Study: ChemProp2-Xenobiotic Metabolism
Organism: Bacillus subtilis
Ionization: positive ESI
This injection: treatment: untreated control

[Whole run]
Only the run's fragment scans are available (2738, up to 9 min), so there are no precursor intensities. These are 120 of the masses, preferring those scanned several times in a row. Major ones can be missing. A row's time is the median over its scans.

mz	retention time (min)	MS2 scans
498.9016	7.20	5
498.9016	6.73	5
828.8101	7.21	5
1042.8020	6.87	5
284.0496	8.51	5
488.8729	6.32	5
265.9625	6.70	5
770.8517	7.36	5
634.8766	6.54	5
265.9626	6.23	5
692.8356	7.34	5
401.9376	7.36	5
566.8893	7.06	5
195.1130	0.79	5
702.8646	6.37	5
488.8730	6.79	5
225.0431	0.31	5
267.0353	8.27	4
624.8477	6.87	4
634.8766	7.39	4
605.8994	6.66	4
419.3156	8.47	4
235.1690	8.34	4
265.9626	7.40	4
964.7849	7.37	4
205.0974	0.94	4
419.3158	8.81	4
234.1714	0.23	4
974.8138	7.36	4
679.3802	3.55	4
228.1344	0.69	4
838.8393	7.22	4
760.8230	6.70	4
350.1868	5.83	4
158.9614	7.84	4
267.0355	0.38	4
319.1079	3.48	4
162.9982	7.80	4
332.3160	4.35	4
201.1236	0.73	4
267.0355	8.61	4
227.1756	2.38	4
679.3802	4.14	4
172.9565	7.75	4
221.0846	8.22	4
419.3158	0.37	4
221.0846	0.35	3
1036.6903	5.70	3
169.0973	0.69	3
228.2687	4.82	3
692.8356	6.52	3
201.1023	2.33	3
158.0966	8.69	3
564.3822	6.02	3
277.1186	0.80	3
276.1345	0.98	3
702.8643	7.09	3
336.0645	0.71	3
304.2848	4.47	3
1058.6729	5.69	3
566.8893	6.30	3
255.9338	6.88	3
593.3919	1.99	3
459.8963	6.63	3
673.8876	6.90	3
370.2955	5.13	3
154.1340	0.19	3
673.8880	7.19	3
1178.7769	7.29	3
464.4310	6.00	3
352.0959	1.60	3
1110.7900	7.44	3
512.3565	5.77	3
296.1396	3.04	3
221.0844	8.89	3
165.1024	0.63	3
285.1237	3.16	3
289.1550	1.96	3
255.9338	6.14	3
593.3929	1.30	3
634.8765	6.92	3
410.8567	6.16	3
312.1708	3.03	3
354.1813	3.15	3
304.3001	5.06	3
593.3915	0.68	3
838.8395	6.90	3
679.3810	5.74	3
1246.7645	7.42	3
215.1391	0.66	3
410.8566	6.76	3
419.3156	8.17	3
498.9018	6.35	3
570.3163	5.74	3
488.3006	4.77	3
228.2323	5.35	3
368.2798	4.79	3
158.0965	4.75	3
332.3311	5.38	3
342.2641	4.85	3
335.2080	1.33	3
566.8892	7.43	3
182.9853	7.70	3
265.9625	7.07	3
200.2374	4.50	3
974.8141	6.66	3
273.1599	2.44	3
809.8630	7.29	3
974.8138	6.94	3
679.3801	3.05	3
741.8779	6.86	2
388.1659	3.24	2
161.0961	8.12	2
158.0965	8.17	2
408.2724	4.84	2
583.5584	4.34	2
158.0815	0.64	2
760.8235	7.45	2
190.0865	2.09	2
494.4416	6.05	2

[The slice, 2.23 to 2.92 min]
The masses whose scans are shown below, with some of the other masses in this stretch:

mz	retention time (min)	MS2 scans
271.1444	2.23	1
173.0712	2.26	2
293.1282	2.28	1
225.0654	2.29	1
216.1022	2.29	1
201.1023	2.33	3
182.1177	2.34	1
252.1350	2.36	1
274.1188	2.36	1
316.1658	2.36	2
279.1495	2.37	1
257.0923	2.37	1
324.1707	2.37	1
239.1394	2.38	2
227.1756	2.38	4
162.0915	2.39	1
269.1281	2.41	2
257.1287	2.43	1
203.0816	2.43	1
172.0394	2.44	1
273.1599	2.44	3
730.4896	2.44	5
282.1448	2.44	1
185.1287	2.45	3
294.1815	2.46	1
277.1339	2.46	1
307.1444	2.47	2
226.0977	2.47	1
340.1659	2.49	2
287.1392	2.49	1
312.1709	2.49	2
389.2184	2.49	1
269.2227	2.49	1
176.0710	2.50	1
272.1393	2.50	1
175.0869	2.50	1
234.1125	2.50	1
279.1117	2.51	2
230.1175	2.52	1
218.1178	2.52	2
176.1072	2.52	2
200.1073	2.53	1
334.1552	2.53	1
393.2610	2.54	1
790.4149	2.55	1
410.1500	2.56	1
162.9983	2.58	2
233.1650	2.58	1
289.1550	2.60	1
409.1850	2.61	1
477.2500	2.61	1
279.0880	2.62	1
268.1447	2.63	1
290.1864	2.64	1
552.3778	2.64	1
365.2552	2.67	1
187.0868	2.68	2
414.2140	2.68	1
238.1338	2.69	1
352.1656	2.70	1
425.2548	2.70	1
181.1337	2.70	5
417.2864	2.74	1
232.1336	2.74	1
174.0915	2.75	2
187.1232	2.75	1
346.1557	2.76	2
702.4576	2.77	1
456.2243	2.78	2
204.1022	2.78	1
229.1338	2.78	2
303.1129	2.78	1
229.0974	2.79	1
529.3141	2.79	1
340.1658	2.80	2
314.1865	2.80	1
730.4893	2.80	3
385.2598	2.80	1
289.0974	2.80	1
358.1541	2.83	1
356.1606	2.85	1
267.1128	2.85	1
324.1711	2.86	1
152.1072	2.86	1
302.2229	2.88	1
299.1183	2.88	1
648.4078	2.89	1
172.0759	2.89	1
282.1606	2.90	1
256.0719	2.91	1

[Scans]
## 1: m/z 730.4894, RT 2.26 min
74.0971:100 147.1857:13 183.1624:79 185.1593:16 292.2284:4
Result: Low-mass fragments fit 74.0971 C4H12N+. Formula candidates: C42H68NO9+ 0.63. The first would be C42H67NO9 as [M+H]+. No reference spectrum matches.

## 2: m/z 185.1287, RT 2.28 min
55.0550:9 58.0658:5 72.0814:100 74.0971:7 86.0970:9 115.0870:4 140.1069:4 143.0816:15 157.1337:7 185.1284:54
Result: Ion formula C9H17N2O2+; adduct and structure open.
Fragment ions:
185.1284: C9H17N2O2+ (precursor)
157.1337: C8H17N2O+ loss of CO
143.0816: C6H11N2O2+ loss of C3H6
140.1069: C8H14NO+ loss of CH3NO
115.0870: C5H11N2O+ loss of C4H6O
86.0970: C5H12N+ loss of C4H5NO2
74.0971: C4H12N+ loss of C5H5NO2
72.0814: C4H10N+ loss of C5H7NO2
58.0658: C3H8N+ loss of C6H9NO2
55.0550: C4H7+ loss of C5H10N2O2

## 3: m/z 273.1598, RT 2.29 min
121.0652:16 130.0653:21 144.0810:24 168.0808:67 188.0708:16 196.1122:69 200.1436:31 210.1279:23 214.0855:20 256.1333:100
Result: C16H21N2O2+; most likely C16H20N2O2 as [M+H]+. No structure assigned.
Fragment ions:
256.1333: C16H18NO2+ loss of NH3
210.1279: C15H16N+ loss of CH5NO2
200.1436: C14H18N+ loss of C2H3NO2
196.1122: C14H14N+ loss of C2H7NO2
188.0708: C11H10NO2+ loss of C5H11N
168.0808: C12H10N+ loss of C4H11NO2
144.0810: C10H10N+ loss of C6H11NO2
130.0653: C9H8N+ loss of C7H13NO2
121.0652: C8H9O+ loss of C8H12N2O

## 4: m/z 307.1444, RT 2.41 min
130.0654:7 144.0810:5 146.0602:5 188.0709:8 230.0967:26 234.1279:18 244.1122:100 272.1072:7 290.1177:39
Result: Likely O=C(O)C1Cc2c([nH]c3ccccc23)C(Cc2ccccc2)N1 (C19H18N2O2, [M+H]+).
Fragment ions:
290.1177: C19H16NO2+ loss of NH3
272.1072: C19H14NO+ loss of H2O + NH3
244.1122: C18H14N+ loss of CH5NO2
234.1279: C17H16N+ loss of C2H3NO2
230.0967: C17H12N+ loss of C2H7NO2
188.0709: C11H10NO2+ loss of C8H9N
146.0602: C9H8NO+ loss of C10H11NO
144.0810: C10H10N+ loss of C9H9NO2
130.0654: C9H8N+ indolylmethyl (quinolinium)
Possible structures for C19H18N2O2 [M+H]+ (probability):
0.70 O=C(O)C1Cc2c([nH]c3ccccc23)C(Cc2ccccc2)N1
0.30 other

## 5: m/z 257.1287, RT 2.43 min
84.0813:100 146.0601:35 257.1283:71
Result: Ion formula C15H17N2O2+; adduct and structure open.
Fragment ions:
257.1283: C15H17N2O2+ (precursor)
146.0601: C9H8NO+ loss of C6H9NO
84.0813: C5H10N+ loss of C10H7NO2

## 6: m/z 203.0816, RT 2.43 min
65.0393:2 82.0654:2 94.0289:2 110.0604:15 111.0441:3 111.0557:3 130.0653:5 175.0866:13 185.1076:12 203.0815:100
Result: Ion formula C11H11N2O2+; adduct and structure open. May be an in-source fragment.
Fragment ions:
203.0815: C11H11N2O2+ (precursor)
175.0866: C10H11N2O+ loss of CO
130.0653: C9H8N+ loss of C2H3NO2
111.0557: C5H7N2O+ loss of C6H4O
111.0441: C6H7O2+ loss of C5H4N2
110.0604: C6H8NO+ loss of C5H3NO
94.0289: C5H4NO+ loss of C6H7NO
82.0654: C5H8N+ loss of C6H3NO2
65.0393: C5H5+ loss of C6H6N2O2

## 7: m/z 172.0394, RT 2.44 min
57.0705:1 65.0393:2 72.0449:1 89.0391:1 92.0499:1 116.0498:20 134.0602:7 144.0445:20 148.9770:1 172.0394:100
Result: Ion formula C10H6NO2+; adduct and structure open.
Fragment ions:
172.0394: C10H6NO2+ (precursor)
144.0445: C9H6NO+ loss of CO
116.0498: C8H6N+ loss of C2O2
89.0391: C7H5+ loss of C3HNO2

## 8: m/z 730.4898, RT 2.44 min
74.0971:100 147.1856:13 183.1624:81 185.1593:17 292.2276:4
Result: Formula candidates: C42H68NO9+ 0.52. The first would be C42H67NO9 as [M+H]+. Under C42H68NO9+: fragment formulas: 292.2276 C18H30NO2+, 74.0971 C4H12N+. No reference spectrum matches.

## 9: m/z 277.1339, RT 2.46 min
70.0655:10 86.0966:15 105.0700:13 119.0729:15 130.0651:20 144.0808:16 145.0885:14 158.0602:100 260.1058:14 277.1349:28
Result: Ion formula C18H17N2O+; adduct and structure open.
Fragment ions:
277.1349: C18H17N2O+ (precursor)
158.0602: C10H8NO+ loss of C8H9N
145.0885: C10H11N+•
144.0808: C10H10N+ loss of C8H7NO
130.0651: C9H8N+ loss of C9H9NO
119.0729: C8H9N+•
105.0700: C8H9+ loss of C10H8N2O
70.0655: C4H8N+

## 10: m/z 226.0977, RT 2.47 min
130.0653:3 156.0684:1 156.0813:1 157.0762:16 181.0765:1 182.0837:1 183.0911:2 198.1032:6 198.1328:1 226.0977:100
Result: C13H12N3O+; most likely C13H11N3O as [M+H]+. No structure assigned.
Fragment ions:
226.0977: C13H12N3O+ (precursor)
198.1032: C12H12N3+ loss of CO
157.0762: C10H9N2+ loss of C3H3NO
156.0813: C11H10N+ loss of C2H2N2O
130.0653: C9H8N+ loss of C4H4N2O
Possible structures for C13H11N3O [M+H]+ (probability):
0.48 5-[(Z)-indol-3-ylidenemethyl]-2-methyl-1H-imidazol-4-ol, Cc1nc(O)c(C=C2C=Nc3ccccc32)[nH]1
0.18 5-(indol-2-ylidenemethyl)-2-methyl-1H-imidazol-4-ol, Cc1nc(O)c(C=C2C=c3ccccc3=N2)[nH]1
0.34 other

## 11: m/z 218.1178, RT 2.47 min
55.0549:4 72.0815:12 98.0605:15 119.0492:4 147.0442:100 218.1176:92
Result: [M+H]+ of C13H15NO2; best candidate, uncertain: 3-(4-hydroxyphenyl)-1-pyrrolidin-1-ylprop-2-en-1-one, O=C(C=Cc1ccc(O)cc1)N1CCCC1.
Fragment ions:
218.1176: C13H16NO2+ (precursor)
147.0442: C9H7O2+ loss of C4H9N
119.0492: C8H7O+ loss of C5H9NO
98.0605: C5H8NO+ loss of C8H8O
72.0815: C4H10N+ loss of C9H6O2
Possible structures for C13H15NO2 [M+H]+ (probability):
0.64 3-(4-hydroxyphenyl)-1-pyrrolidin-1-ylprop-2-en-1-one, O=C(C=Cc1ccc(O)cc1)N1CCCC1
0.36 other

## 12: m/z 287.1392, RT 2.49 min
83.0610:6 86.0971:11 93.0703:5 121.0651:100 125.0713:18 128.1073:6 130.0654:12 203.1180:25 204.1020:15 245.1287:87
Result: Ion formula C16H19N2O3+; adduct and structure open.
Fragment ions:
245.1287: C14H17N2O2+ loss of C2H2O
204.1020: C12H14NO2+ loss of C4H5NO
203.1180: C12H15N2O+ loss of C4H4O2
130.0654: C9H8N+ loss of C7H11NO3
128.1073: C7H14NO+ loss of C9H5NO2
125.0713: C6H9N2O+ loss of C10H10O2
121.0651: C8H9O+ loss of C8H10N2O2
93.0703: C7H9+ loss of C9H10N2O3
86.0971: C5H12N+
83.0610: C4H7N2+

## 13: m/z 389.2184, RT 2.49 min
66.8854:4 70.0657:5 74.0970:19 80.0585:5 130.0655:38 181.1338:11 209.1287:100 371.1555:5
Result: Tentative composition C20H29N4O4+.
Fragment ions:
209.1287: C11H17N2O2+ loss of C9H12N2O2
181.1338: C10H17N2O+
130.0655: C9H8N+
74.0970: C4H12N+
70.0657: C4H8N+

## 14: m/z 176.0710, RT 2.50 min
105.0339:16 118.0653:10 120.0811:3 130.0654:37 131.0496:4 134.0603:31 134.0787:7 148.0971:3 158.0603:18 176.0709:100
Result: C10H10NO2+; most likely C10H9NO2 as [M+H]+. No structure assigned.
Fragment ions:
176.0709: C10H10NO2+ (precursor)
158.0603: C10H8NO+ loss of H2O
134.0603: C8H8NO+ loss of C2H2O
131.0496: C9H7O+ loss of CH3NO
130.0654: C9H8N+ loss of CH2O2
120.0811: C8H10N+ loss of C2O2
118.0653: C8H8N+ loss of C2H2O2
105.0339: C7H5O+ loss of C3H5NO

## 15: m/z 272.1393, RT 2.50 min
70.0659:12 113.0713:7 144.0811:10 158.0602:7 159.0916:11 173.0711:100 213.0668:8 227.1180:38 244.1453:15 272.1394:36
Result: Tentative composition C15H18N3O2+.
Fragment ions:
272.1394: C15H18N3O2+ (precursor)
244.1453: C14H18N3O+ loss of CO
227.1180: C14H15N2O+ loss of CH3NO
213.0668: C12H9N2O2+ loss of C3H9N
173.0711: C10H9N2O+ loss of C5H9NO
159.0916: C10H11N2+ loss of C5H7NO2
158.0602: C10H8NO+ loss of C5H10N2O
144.0811: C10H10N+ loss of C5H8N2O2
113.0713: C5H9N2O+ loss of C10H9NO
70.0659: C4H8N+

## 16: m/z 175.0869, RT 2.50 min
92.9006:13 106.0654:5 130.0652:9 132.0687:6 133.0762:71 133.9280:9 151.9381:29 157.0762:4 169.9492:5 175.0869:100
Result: Ion formula C10H11N2O+; adduct and structure open. May be an in-source fragment.
Fragment ions:
175.0869: C10H11N2O+ (precursor)
157.0762: C10H9N2+ loss of H2O
133.0762: C8H9N2+ loss of C2H2O
130.0652: C9H8N+ loss of CH3NO
106.0654: C7H8N+ loss of C3H3NO

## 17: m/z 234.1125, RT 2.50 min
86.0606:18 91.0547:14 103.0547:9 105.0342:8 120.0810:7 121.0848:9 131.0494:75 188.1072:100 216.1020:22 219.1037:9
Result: C13H16NO3+; most likely C13H15NO3 as [M+H]+. No structure assigned.
Fragment ions:
216.1020: C13H14NO2+ loss of H2O
188.1072: C12H14NO+ loss of CH2O2
131.0494: C9H7O+ loss of C4H9NO2
120.0810: C8H10N+ loss of C5H6O3
105.0342: C7H5O+ loss of C6H11NO2
103.0547: C8H7+ loss of C5H9NO3
91.0547: C7H7+ loss of C6H9NO3
86.0606: C4H8NO+ loss of C9H8O2

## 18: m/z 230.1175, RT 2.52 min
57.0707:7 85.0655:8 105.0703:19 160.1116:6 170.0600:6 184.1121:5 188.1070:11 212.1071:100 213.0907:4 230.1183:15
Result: C14H16NO2+; most likely C14H15NO2 as [M+H]+. No structure assigned.
Fragment ions:
230.1183: C14H16NO2+ (precursor)
212.1071: C14H14NO+ loss of H2O
188.1070: C12H14NO+ loss of C2H2O
184.1121: C13H14N+ loss of CH2O2
170.0600: C11H8NO+ loss of C3H8O
160.1116: C11H14N+ loss of C3H2O2
105.0703: C8H9+ loss of C6H7NO2
85.0655: C5H9O+ loss of C9H7NO
57.0707: C4H9+ loss of C10H7NO2
Possible structures for C14H15NO2 [M+H]+ (probability):
0.06 1-(1H-indol-3-yl)-4-methylpentane-1,2-dione, CC(C)CC(=O)C(=O)c1c[nH]c2ccccc12
0.04 C#Cc1ccccc1NC(=O)CCCC(C)=O (in silico)
0.90 other

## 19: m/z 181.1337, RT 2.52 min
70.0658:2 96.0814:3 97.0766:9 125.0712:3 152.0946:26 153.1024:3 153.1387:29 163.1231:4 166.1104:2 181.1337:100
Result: Ion formula C10H17N2O+; adduct and structure open.
Fragment ions:
181.1337: C10H17N2O+ (precursor)
163.1231: C10H15N2+ loss of H2O
153.1387: C9H17N2+ loss of CO
153.1024: C8H13N2O+ loss of C2H4
152.0946: C8H12N2O+•
125.0712: C6H9N2O+ loss of C4H8
97.0766: C5H9N2+ loss of C5H8O
96.0814: C6H10N+ loss of C4H7NO
70.0658: C4H8N+ loss of C6H9NO

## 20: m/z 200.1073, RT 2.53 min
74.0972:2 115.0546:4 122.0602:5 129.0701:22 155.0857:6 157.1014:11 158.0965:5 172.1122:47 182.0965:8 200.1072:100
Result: Appears at about the same time as scan 11, and together they fit one molecule, C13H15NO2, as [M+H]+ there and [M+H-H2O]+ here. The ion is then C13H14NO+.
Fragment ions:
200.1072: C13H14NO+ (precursor)
182.0965: C13H12N+ loss of H2O
172.1122: C12H14N+ loss of CO
158.0965: C11H12N+ loss of C2H2O
157.1014: C12H13+ loss of HNCO
155.0857: C12H11+ loss of CH3NO
129.0701: C10H9+ loss of C3H5NO
122.0602: C7H8NO+ loss of C6H6
115.0546: C9H7+ loss of C4H7NO

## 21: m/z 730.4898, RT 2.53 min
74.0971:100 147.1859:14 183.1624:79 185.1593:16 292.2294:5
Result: Low-mass fragments fit 74.0971 C4H12N+. Formula candidates: C42H68NO9+ 0.56. The first would be C42H67NO9 as [M+H]+. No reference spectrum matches.

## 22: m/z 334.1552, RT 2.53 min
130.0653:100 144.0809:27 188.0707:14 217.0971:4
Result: C20H19N3O2, [M+H]+, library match (level 2). SMILES O=C(O)C(Cc1c[nH]c2ccccc12)NCc1c[nH]c2ccccc12.
Fragment ions:
217.0971: C12H13N2O2+ loss of C8H7N
188.0707: C11H10NO2+ from *C(Cc1c[nH]c2ccccc12)C(=O)O
144.0809: C10H10N+ loss of C10H10N2O2
130.0653: C9H8N+ indolylmethyl (quinolinium)

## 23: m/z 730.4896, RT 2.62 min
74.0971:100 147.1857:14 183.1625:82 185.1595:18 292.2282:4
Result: Low-mass fragments fit 74.0971 C4H12N+. Formula candidates: C42H68NO9+ 0.50. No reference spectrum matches.

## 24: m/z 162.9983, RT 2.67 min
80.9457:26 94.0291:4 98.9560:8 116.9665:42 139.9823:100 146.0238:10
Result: Likely inorganic or metal-containing ion.

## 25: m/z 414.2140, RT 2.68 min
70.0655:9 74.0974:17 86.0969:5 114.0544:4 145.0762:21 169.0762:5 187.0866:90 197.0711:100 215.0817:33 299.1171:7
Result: Formula candidates: C21H28N5O4+ 0.60. The first would be C21H27N5O4 as [M+H]+. Under C21H28N5O4+: assigned ions: 215.0817 C12H11N2O2+, 197.0711 C12H9N2O+, 187.0866 C11H11N2O+, 169.0762 C11H9N2+, 145.0762 C9H9N2+, 86.0969 C5H12N+, 74.0974 C4H12N+, 70.0655 C4H8N+. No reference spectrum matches.

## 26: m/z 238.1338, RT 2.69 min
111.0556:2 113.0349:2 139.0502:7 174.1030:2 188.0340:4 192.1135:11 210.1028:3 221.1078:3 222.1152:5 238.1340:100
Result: Losses from the precursor: NH3 to 221.1078, C2H4 to 210.1028. Low-mass fragments fit 174.1030 C10H12N3+. Formula: undetermined. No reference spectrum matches.

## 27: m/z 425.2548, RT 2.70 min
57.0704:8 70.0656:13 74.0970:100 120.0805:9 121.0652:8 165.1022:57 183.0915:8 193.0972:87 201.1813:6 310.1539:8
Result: Formula candidates: C24H33N4O3+ 0.76. The first would be C24H32N4O3 as [M+H]+. Under C24H33N4O3+: assigned ions: 193.0972 C10H13N2O2+, 183.0915 C12H11N2+, 165.1022 C9H13N2O+, 121.0652 C8H9O+, 120.0805 C8H10N+, 74.0970 C4H12N+, 70.0656 C4H8N+, 57.0704 C4H9+. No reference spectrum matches.

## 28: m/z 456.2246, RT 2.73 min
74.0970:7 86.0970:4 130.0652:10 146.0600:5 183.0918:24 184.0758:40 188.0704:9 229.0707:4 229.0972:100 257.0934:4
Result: Low-mass fragments fit 130.0652 C9H8N+, 74.0970 C4H12N+. Formula: undetermined. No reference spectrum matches.

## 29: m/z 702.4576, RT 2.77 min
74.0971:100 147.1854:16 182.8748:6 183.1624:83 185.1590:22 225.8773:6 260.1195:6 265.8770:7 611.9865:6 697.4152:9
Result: Low-mass fragments fit 74.0971 C4H12N+. Formula candidates: C40H64NO9+ 0.38. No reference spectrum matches.

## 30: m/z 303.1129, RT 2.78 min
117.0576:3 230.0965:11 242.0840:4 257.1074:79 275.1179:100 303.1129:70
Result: C19H15N2O2+; most likely C19H14N2O2 as [M+H]+. No structure assigned.
Fragment ions:
303.1129: C19H15N2O2+ (precursor)
275.1179: C18H15N2O+ loss of CO
257.1074: C18H13N2+ loss of CH2O2
230.0965: C17H12N+ loss of C2H3NO2
Possible structures for C19H14N2O2 [M+H]+ (probability):
0.34 1-(2-methylphenyl)-9H-pyrido[3,4-b]indole-3-carboxylic acid, Cc1ccccc1-c1nc(C(=O)O)cc2c1[nH]c1ccccc12
0.18 1-(3-methylphenyl)-9H-pyrido[3,4-b]indole-3-carboxylic acid, Cc1cccc(-c2nc(C(=O)O)cc3c2[nH]c2ccccc23)c1
0.15 1-(4-methylphenyl)-9H-pyrido[3,4-b]indole-3-carboxylic acid, Cc1ccc(-c2nc(C(=O)O)cc3c2[nH]c2ccccc23)cc1
0.05 1-benzyl-9H-pyrido[3,4-b]indole-3-carboxylic acid, O=C(O)c1cc2c([nH]c3ccccc32)c(Cc2ccccc2)n1
0.03 6-methyl-4-phenyl-9H-pyrido[3,4-b]indole-3-carboxylic acid, Cc1ccc2[nH]c3cnc(C(=O)O)c(-c4ccccc4)c3c2c1
0.25 other

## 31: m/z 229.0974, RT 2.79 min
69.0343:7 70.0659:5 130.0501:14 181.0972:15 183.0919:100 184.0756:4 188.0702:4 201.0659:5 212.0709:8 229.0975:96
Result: Ion formula C13H13N2O2+; adduct and structure open.
Fragment ions:
229.0975: C13H13N2O2+ (precursor)
212.0709: C13H10NO2+ loss of NH3
201.0659: C11H9N2O2+ loss of C2H4
188.0702: C11H10NO2+ loss of C2H3N
184.0756: C12H10NO+ loss of CH3NO
183.0919: C12H11N2+ loss of CH2O2
70.0659: C4H8N+ loss of C9H5NO2
69.0343: C4H5O+ loss of C9H8N2O

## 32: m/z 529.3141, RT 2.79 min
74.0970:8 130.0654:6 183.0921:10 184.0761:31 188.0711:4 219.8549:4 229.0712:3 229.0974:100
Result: Low-mass fragments fit 130.0654 C9H8N+, 74.0970 C4H12N+. Formula: undetermined. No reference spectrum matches.

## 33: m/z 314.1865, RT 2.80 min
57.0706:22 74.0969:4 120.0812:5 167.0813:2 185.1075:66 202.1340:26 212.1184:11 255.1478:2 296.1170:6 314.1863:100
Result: Ion formula C18H24N3O2+; adduct and structure open.
Fragment ions:
314.1863: C18H24N3O2+ (precursor)
212.1184: C13H14N3+ loss of C5H10O2
202.1340: C12H16N3+ loss of C6H8O2
185.1075: C12H13N2+ loss of C6H11NO2
120.0812: C8H10N+ loss of C10H14N2O2
74.0969: C4H12N+
57.0706: C4H9+

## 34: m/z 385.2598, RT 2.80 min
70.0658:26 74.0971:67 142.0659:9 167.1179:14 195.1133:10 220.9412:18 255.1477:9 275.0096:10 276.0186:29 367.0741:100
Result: Low-mass fragments fit 167.1179 C9H15N2O+, 142.0659 C10H8N+, 70.0658 C4H8N+. Formula: undetermined. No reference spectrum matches.

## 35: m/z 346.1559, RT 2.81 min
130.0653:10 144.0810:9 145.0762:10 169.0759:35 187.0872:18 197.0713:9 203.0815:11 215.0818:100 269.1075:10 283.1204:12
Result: [M+H]+ of C21H19N3O2; best candidate, uncertain: O=C(O)C1Cc2c([nH]c3ccccc23)C(Cc2c[nH]c3ccccc23)N1.
Fragment ions:
269.1075: C19H13N2+ loss of C2H7NO2
215.0818: C12H11N2O2+ loss of C9H9N
203.0815: C11H11N2O2+ loss of C10H9N
197.0713: C12H9N2O+ loss of C9H11NO
187.0872: C11H11N2O+ loss of C10H9NO
169.0759: C11H9N2+ loss of C10H11NO2
145.0762: C9H9N2+
144.0810: C10H10N+
130.0653: C9H8N+
Possible structures for C21H19N3O2 [M+H]+ (probability):
0.64 O=C(O)C1Cc2c([nH]c3ccccc23)C(Cc2c[nH]c3ccccc23)N1
0.04 O=C(O)C1Cc2c([nH]c3ccccc23)C(Cc2cc3ccccc3[nH]2)N1
0.32 other

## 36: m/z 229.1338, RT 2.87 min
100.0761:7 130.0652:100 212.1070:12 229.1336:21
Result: Ion formula C14H17N2O+; adduct and structure open.
Fragment ions:
229.1336: C14H17N2O+ (precursor)
212.1070: C14H14NO+ loss of NH3
130.0652: C9H8N+ loss of C5H9NO
100.0761: C5H10NO+ loss of C9H7N

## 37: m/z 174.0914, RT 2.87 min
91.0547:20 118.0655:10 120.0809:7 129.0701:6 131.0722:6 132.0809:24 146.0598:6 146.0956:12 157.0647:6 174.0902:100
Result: Losses from the precursor: NH3 to 157.0647, CO to 146.0956, C2H4 to 146.0598, C2H2O to 132.0809. Low-mass fragments fit 157.0647 C11H9O+, 132.0809 C9H10N+, 129.0701 C10H9+, 120.0809 C8H10N+, 118.0655 C8H8N+, 91.0547 C7H7+. Formula: undetermined. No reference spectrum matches.

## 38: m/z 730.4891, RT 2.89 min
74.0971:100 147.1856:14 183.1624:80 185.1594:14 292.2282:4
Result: Low-mass fragments fit 74.0971 C4H12N+. Formula candidates: C42H68NO9+ 0.72. The first would be C42H67NO9 as [M+H]+. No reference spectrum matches.

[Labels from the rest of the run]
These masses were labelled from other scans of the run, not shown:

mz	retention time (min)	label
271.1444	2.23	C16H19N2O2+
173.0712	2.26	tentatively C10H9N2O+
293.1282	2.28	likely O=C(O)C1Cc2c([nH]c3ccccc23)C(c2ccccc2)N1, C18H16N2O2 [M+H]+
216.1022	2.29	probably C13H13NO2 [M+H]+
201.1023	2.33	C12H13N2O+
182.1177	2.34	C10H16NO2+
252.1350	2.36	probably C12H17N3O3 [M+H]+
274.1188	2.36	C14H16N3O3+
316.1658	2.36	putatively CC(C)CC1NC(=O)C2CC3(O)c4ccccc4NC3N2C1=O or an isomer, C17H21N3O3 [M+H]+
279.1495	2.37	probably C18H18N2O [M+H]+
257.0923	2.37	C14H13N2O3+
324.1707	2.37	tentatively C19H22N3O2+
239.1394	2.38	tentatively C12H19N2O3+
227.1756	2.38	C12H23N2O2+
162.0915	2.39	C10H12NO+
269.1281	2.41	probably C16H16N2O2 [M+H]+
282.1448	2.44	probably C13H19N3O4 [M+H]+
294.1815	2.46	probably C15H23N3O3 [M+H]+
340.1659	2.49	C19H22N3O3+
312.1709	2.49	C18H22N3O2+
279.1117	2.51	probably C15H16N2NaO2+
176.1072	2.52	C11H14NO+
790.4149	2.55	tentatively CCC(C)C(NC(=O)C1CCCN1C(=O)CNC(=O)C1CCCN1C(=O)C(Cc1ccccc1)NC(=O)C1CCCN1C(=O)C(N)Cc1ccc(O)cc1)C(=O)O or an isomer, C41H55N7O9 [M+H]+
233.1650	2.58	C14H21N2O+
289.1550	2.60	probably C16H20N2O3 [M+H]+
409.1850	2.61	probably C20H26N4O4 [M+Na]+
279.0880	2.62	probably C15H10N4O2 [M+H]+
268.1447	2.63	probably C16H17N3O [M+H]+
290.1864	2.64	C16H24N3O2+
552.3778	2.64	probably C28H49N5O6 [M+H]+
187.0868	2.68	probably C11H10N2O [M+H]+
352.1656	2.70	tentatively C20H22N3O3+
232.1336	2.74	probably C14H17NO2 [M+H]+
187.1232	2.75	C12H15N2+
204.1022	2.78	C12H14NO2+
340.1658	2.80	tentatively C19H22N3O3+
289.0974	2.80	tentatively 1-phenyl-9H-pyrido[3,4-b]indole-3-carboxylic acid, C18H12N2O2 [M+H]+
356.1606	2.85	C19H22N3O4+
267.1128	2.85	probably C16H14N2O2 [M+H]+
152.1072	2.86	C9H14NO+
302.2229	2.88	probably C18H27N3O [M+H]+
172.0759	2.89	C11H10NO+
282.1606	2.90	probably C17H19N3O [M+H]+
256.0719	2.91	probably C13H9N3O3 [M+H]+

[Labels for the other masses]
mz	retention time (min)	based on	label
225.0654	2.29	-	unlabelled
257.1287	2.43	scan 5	C15H17N2O2+
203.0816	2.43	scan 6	C11H11N2O2+
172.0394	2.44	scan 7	C10H6NO2+
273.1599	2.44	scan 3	probably C16H20N2O2 [M+H]+
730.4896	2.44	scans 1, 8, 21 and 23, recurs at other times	unlabelled (perhaps background, or a peak's tail)
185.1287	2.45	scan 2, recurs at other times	C9H17N2O2+ (perhaps background, or a peak's tail)
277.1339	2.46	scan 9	C18H17N2O+
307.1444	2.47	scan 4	likely O=C(O)C1Cc2c([nH]c3ccccc23)C(Cc2ccccc2)N1, C19H18N2O2 [M+H]+
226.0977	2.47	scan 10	probably C13H11N3O [M+H]+
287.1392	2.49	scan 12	C16H19N2O3+
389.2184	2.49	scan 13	tentatively C20H29N4O4+
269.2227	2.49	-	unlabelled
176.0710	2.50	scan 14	probably C10H9NO2 [M+H]+
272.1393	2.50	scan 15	tentatively C15H18N3O2+
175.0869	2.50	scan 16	C10H11N2O+
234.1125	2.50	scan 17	probably C13H15NO3 [M+H]+
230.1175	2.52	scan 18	probably C14H15NO2 [M+H]+
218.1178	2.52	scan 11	tentatively 3-(4-hydroxyphenyl)-1-pyrrolidin-1-ylprop-2-en-1-one, C13H15NO2 [M+H]+
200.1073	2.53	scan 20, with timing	probably [M+H-H2O]+ of the molecule that gives 218.1178 (C13H15NO2)
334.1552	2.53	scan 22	putatively O=C(O)C(Cc1c[nH]c2ccccc12)NCc1c[nH]c2ccccc12, C20H19N3O2 [M+H]+
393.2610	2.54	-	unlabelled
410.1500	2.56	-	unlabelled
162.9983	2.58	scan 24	probably an inorganic or metal-containing ion
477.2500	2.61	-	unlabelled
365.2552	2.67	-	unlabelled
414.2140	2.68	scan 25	unlabelled
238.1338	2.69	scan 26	unlabelled
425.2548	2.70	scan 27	unlabelled
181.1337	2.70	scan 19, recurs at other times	C10H17N2O+ (perhaps background, or a peak's tail)
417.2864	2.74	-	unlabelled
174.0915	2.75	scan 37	unlabelled
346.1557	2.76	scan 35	tentatively O=C(O)C1Cc2c([nH]c3ccccc23)C(Cc2c[nH]c3ccccc23)N1, C21H19N3O2 [M+H]+
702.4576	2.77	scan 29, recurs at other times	unlabelled (perhaps background, or a peak's tail)
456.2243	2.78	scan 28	unlabelled
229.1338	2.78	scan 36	C14H17N2O+
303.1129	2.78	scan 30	probably C19H14N2O2 [M+H]+
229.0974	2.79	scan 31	C13H13N2O2+
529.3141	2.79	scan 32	unlabelled
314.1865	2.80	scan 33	C18H24N3O2+
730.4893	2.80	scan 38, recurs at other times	unlabelled (perhaps background, or a peak's tail)
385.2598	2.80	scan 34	unlabelled
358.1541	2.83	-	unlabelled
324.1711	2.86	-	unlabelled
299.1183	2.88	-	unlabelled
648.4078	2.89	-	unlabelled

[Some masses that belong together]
- At 2.52 min, 2 masses probably come from one molecule, tentatively 3-(4-hydroxyphenyl)-1-pyrrolidin-1-ylprop-2-en-1-one (C13H15NO2): 218.1178 [M+H]+ and 200.1073 [M+H-H2O]+.